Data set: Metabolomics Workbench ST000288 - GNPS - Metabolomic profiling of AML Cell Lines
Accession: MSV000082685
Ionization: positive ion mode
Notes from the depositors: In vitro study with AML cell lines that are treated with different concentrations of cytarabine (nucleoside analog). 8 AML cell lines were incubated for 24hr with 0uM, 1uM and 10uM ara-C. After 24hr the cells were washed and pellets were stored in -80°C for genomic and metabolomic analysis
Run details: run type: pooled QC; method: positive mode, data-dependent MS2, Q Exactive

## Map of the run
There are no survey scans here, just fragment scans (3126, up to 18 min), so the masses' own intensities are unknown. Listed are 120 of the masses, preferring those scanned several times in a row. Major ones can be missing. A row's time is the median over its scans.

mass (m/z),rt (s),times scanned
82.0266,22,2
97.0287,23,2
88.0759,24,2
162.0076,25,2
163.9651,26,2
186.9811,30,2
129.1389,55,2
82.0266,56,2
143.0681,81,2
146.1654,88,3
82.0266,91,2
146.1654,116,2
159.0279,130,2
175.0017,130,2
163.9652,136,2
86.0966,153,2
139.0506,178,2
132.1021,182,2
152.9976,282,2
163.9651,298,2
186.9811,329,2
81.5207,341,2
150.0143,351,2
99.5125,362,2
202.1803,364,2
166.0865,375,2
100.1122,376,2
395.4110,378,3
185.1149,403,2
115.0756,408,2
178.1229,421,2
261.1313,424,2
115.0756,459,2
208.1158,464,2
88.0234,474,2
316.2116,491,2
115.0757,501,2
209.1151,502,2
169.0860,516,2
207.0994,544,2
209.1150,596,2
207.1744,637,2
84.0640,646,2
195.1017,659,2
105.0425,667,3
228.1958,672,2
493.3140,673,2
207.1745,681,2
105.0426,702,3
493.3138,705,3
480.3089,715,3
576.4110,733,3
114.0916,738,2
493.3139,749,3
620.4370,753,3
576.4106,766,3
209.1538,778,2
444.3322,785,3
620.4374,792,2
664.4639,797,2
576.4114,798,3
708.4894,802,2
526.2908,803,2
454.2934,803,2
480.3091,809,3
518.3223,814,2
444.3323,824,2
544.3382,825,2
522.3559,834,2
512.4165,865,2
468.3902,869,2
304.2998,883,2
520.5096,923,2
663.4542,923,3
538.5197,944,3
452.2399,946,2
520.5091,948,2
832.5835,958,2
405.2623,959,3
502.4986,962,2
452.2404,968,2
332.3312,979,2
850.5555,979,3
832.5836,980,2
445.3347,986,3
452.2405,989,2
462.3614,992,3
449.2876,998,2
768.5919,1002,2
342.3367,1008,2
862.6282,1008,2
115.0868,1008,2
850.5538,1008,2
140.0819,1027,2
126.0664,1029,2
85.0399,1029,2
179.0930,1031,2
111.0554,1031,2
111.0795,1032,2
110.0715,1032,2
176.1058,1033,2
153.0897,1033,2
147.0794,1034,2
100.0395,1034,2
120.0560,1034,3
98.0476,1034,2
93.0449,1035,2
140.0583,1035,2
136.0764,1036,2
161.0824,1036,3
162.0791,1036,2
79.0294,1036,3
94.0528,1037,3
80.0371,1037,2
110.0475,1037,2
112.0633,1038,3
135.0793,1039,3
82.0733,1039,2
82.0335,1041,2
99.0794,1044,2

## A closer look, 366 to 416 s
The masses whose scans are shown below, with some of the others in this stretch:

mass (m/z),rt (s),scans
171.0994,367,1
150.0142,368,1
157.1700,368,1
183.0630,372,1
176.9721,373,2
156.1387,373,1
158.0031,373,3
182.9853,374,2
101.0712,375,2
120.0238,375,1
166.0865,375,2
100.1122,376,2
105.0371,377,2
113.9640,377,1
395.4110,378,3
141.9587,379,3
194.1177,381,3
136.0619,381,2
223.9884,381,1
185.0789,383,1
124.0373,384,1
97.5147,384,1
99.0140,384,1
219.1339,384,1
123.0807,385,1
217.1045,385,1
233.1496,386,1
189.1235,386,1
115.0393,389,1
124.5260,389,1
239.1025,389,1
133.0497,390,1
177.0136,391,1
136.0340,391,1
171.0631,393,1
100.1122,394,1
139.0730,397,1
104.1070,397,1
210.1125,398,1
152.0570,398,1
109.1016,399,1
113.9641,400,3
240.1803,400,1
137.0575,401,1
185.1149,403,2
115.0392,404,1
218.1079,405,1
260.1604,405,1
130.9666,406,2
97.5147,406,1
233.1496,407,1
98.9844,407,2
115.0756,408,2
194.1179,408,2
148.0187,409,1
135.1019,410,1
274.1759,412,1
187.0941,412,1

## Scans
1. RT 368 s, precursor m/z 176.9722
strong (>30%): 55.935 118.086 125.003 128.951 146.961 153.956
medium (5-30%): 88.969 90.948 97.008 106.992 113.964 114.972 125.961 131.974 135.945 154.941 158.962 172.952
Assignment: Reads as inorganic or metal-containing ion. Estimated probability 0.80.

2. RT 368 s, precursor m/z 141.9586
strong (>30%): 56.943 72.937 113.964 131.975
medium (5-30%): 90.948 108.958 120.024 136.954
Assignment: Reads as inorganic or metal-containing ion. Estimated probability 0.80.

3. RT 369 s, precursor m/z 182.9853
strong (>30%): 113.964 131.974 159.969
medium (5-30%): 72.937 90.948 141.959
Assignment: Reads as inorganic or metal-containing ion. Estimated probability 0.80.

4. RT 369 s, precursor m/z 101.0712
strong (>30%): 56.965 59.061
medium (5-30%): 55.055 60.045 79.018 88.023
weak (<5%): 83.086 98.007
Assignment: Best ion formula, uncertain: C4H9N2O+. This ion alone may not settle the call. Estimated probability 0.67.

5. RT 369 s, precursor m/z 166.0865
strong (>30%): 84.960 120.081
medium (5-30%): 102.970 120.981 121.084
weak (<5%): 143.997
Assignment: [M+H]+ of C9H11NO2, probably Phenylalanine, NC(Cc1ccccc1)C(=O)O. Estimated probability 0.83.
Chance of each structure for C9H11NO2 [M+H]+:
Phenylalanine, NC(Cc1ccccc1)C(=O)O: 83%
not listed: 17%

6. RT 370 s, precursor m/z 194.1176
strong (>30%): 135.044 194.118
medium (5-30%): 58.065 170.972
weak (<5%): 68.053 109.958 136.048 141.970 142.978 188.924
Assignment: Tentatively (4-carboxyphenyl)methyl-trimethylazanium, C[N+](C)(C)Cc1ccc(C(=O)O)cc1 (C11H16NO2, [M]+). A better scan would help confirm this. Estimated probability 0.62.
Chance of each structure for C11H16NO2 [M]+:
(4-carboxyphenyl)methyl-trimethylazanium, C[N+](C)(C)Cc1ccc(C(=O)O)cc1: 62%
(3-carboxyphenyl)methyl-trimethylazanium, C[N+](C)(C)Cc1cccc(C(=O)O)c1: 3%
not listed: 35%

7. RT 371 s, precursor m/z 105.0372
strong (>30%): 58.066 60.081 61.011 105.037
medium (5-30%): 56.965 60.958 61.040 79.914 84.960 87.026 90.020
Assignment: Best ion formula, uncertain: C4H9OS+. This spectrum alone may not be enough to confirm it.

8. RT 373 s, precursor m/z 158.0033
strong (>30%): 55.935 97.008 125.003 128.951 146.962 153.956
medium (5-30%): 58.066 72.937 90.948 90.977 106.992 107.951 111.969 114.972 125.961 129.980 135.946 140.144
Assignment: Reads as inorganic or metal-containing ion. Estimated probability 0.80.

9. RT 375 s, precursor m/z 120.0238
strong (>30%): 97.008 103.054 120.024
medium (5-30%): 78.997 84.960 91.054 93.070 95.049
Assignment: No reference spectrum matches. Formula: undetermined.

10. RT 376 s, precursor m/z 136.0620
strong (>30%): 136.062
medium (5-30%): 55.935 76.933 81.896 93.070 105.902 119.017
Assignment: Best ion formula, uncertain: C5H6N5+.

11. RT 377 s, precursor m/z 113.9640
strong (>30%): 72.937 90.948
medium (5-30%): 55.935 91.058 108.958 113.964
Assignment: Probably not a sample metabolite as such: iron adduct ion, FeC2H4NO+. Estimated probability 0.97.

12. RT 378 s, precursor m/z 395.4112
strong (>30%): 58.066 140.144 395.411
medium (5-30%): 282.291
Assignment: [M+H]+ of C24H50N4, probably HALS: 61260-55-7, CC1(C)CC(NCCCCCCNC2CC(C)(C)NC(C)(C)C2)CC(C)(C)N1. Estimated probability 0.79. Class: Piperidines.
Chance of each structure for C24H50N4 [M+H]+:
HALS: 61260-55-7, CC1(C)CC(NCCCCCCNC2CC(C)(C)NC(C)(C)C2)CC(C)(C)N1: 79%
CC1NC(C)(C)CC(NCCCCCCNC2CC(C)(C)NC(C)C2C)C1C: 3%
CCCCCC(N)N(C1CC(C)(C)NC(C)(C)C1)C1CC(C)(C)NC(C)(C)C1: 3%
not listed: 15%

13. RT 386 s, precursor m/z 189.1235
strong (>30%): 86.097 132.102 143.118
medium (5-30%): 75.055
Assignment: C8H17N2O3+; most likely C8H16N2O3 as [M+H]+. No structure assigned. Estimated probability 0.97. Class: Carboxylic acids and derivatives.
Chance of each structure for C8H16N2O3 [M+H]+:
Gly-Ile, CCC(C)C(NC(=O)CN)C(=O)O: 15%
Gly-Leu, CC(C)CC(NC(=O)CN)C(=O)O: 12%
not listed: 73%

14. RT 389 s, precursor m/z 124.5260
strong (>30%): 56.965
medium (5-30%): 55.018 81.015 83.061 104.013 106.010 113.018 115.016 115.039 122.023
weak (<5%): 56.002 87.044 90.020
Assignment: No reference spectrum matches. Formula: undetermined.

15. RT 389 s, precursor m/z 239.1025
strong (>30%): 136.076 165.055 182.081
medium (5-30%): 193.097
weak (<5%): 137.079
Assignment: Putatively Gly-Tyr (C11H14N2O4, [M+H]+): NCC(=O)NC(Cc1ccc(O)cc1)C(=O)O

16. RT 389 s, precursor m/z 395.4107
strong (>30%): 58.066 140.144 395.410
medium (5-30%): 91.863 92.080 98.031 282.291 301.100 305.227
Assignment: [M+H]+ of C24H50N4, probably HALS: 61260-55-7, CC1(C)CC(NCCCCCCNC2CC(C)(C)NC(C)(C)C2)CC(C)(C)N1. Estimated probability 0.77.
Chance of each structure for C24H50N4 [M+H]+:
HALS: 61260-55-7, CC1(C)CC(NCCCCCCNC2CC(C)(C)NC(C)(C)C2)CC(C)(C)N1: 77%
CC1NC(C)(C)CC(NCCCCCCNC2CC(C)(C)NC(C)C2C)C1C: 3%
CCCCCC(N)N(C1CC(C)(C)NC(C)(C)C1)C1CC(C)(C)NC(C)(C)C1: 3%
not listed: 17%

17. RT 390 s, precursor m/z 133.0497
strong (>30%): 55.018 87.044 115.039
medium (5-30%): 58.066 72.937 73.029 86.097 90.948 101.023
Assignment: C5H9O4+; most likely C5H8O4 as [M+H]+. No structure assigned. Estimated probability 0.97.
Chance of each structure for C5H8O4 [M+H]+:
4-Methoxy-4-oxobutanoic acid, COC(=O)CCC(=O)O: 18%
Glutaric acid, O=C(O)CCCC(=O)O: 4%
not listed: 78%

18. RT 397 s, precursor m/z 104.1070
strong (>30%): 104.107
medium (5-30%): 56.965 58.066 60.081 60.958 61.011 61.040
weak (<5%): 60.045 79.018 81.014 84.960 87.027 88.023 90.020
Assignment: C5H14NO+; most likely C5H14NO as [M]+. No structure assigned. Estimated probability 0.95.
Chance of each structure for C5H14NO [M]+:
Choline, C[N+](C)(C)CCO: 48%
not listed: 52%

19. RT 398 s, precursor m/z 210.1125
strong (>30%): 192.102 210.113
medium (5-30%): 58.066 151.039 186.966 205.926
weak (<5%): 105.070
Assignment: Fragments: 192.102 C11H14NO2+, 151.039 C8H7O3+, 105.070 C8H9+, 58.066 C3H8N+. C11H16NO3+; most likely C11H15NO3 as [M+H]+. No structure assigned. Estimated probability 0.83.

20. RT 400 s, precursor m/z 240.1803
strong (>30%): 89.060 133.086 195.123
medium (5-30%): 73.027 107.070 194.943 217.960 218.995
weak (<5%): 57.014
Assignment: Fragment formulas: 195.123 C8H19O5+, 107.070 C4H11O3+, 89.060 C4H9O2+. [M+NH4]+ of C10H22O5, probably 3,6,9,12-Tetraoxatetradecan-1-ol, CCOCCOCCOCCOCCO. Estimated probability 0.75.
Chance of each structure for C10H22O5 [M+NH4]+:
3,6,9,12-Tetraoxatetradecan-1-ol, CCOCCOCCOCCOCCO: 75%
not listed: 25%

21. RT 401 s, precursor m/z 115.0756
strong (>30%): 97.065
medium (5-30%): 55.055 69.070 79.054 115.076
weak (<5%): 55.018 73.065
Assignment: C6H11O2+; most likely C6H10O2 as [M+H]+. No structure assigned. Estimated probability 0.97.
Chance of each structure for C6H10O2 [M+H]+:
Hexane-2,5-dione, CC(=O)CCC(C)=O: 11%
5-Hexanolide, CC1CCCC(=O)O1: 6%
3-hydroxycyclohexanone, O=C1CCCC(O)C1: 4%
4-hydroxyhexenal, CCC(O)C=CC=O: 3%
not listed: 76%

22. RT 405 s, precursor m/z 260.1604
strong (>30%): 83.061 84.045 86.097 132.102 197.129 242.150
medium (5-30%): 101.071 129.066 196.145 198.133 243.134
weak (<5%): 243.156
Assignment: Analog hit: gamma-Glutamylleucine | CC(C)CC(NC(=O)CCC(N)C(=O)O)C(=O)O | [M+H]+ | delta -0.9840 | +HN -O. That gives C11H21N3O4 ([M+H]+). The scaffold is a hypothesis.

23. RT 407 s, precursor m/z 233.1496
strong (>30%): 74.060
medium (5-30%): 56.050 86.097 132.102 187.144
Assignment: C10H21N2O4+; most likely C10H20N2O4 as [M+H]+. No structure assigned. Estimated probability 0.99. Class: Carboxylic acids and derivatives.

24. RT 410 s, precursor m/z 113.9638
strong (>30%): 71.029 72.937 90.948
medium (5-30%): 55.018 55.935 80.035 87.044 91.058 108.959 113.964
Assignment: Probably not a sample metabolite as such: iron adduct ion, FeC2H4NO+. Estimated probability 0.97.

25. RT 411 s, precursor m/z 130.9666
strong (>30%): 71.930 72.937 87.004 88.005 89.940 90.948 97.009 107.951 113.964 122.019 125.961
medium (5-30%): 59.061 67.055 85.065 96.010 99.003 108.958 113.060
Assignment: Probably not a sample metabolite as such: iron adduct ion, FeC2H5NO2+. Estimated probability 0.97.

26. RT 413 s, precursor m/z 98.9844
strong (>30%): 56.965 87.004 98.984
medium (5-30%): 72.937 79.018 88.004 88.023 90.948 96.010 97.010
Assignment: Best ion formula, uncertain: C2H4KO2+. This spectrum alone may not be enough to confirm it. Some main peaks are unassigned, so the spectrum may be mixed.

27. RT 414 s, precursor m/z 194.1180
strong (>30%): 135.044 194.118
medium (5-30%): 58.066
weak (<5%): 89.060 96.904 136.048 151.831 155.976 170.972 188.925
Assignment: Assigned ions: 135.044 C8H7O2+, 58.066 C3H8N+. Tentatively (4-carboxyphenyl)methyl-trimethylazanium, C[N+](C)(C)Cc1ccc(C(=O)O)cc1 (C11H16NO2, [M]+). Estimated probability 0.56.
Chance of each structure for C11H16NO2 [M]+:
(4-carboxyphenyl)methyl-trimethylazanium, C[N+](C)(C)Cc1ccc(C(=O)O)cc1: 56%
(3-carboxyphenyl)methyl-trimethylazanium, C[N+](C)(C)Cc1cccc(C(=O)O)c1: 6%
not listed: 38%

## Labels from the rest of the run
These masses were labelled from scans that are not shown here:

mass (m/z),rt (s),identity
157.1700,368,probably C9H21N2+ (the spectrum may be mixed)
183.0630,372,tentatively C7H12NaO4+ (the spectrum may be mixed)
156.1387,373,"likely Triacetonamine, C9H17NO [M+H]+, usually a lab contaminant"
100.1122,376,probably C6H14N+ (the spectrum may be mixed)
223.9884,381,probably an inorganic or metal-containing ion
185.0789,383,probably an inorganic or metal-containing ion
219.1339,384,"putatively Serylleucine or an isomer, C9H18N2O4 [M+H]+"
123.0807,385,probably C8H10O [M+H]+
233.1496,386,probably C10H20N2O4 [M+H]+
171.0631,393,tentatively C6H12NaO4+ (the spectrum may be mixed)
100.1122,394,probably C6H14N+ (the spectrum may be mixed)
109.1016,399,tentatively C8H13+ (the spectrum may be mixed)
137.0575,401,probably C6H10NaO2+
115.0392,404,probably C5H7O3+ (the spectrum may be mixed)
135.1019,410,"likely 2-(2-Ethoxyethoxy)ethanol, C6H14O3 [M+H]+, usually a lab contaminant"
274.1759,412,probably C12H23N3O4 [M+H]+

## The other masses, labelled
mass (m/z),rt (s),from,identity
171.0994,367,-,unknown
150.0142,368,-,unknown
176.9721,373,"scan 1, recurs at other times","probably an inorganic or metal-containing ion (perhaps background, or a peak's tail)"
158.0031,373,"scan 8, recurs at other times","probably an inorganic or metal-containing ion (perhaps background, or a peak's tail)"
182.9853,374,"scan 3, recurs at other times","probably an inorganic or metal-containing ion (perhaps background, or a peak's tail)"
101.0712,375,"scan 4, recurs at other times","tentatively C4H9N2O+ (perhaps background, or a peak's tail)"
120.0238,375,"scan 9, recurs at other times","unknown (perhaps background, or a peak's tail)"
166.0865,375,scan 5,"likely Phenylalanine, C9H11NO2 [M+H]+"
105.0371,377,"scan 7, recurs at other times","tentatively C4H9OS+ (perhaps background, or a peak's tail)"
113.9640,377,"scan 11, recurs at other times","probably an iron adduct ion (perhaps background, or a peak's tail)"
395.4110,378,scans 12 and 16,"likely HALS: 61260-55-7, C24H50N4 [M+H]+, usually a lab contaminant"
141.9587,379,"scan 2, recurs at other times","probably an inorganic or metal-containing ion (perhaps background, or a peak's tail)"
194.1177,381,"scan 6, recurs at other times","tentatively (4-carboxyphenyl)methyl-trimethylazanium, C11H16NO2 [M]+, usually a lab contaminant (perhaps background, or a peak's tail)"
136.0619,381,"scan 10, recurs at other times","tentatively C5H6N5+ (perhaps background, or a peak's tail)"
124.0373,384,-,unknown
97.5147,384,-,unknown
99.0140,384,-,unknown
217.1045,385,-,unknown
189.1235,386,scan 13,probably C8H16N2O3 [M+H]+
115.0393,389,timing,probably [M+H-H2O]+ of the molecule that gives 133.0497 (C5H8O4)
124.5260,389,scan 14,unknown
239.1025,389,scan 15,"putatively Gly-Tyr, C11H14N2O4 [M+H]+"
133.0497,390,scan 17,probably C5H8O4 [M+H]+
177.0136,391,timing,probably [M+2Na-H]+ of the molecule that gives 133.0497 (C5H8O4)
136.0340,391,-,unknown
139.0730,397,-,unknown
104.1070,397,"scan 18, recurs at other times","probably C5H14NO [M]+ (perhaps background, or a peak's tail)"
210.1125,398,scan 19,probably C11H15NO3 [M+H]+
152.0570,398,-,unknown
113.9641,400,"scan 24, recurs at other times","probably an iron adduct ion (perhaps background, or a peak's tail)"
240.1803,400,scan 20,"likely 3,6,9,12-Tetraoxatetradecan-1-ol, C10H22O5 [M+NH4]+, usually a lab contaminant"
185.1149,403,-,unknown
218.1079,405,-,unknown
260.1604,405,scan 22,probably C11H21N3O4 [M+H]+
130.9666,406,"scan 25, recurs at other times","probably an iron adduct ion (perhaps background, or a peak's tail)"
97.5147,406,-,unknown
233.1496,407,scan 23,probably C10H20N2O4 [M+H]+
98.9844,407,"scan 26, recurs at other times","tentatively C2H4KO2+ (the spectrum may be mixed) (perhaps background, or a peak's tail)"
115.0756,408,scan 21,probably C6H10O2 [M+H]+
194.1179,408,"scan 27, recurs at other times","tentatively (4-carboxyphenyl)methyl-trimethylazanium, C11H16NO2 [M]+, usually a lab contaminant (perhaps background, or a peak's tail)"
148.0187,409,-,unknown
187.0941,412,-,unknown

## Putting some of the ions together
- At 390 s, 3 masses probably come from one molecule, C5H8O4: 133.0497 [M+H]+, 115.0393 [M+H-H2O]+ and 177.0136 [M+2Na-H]+.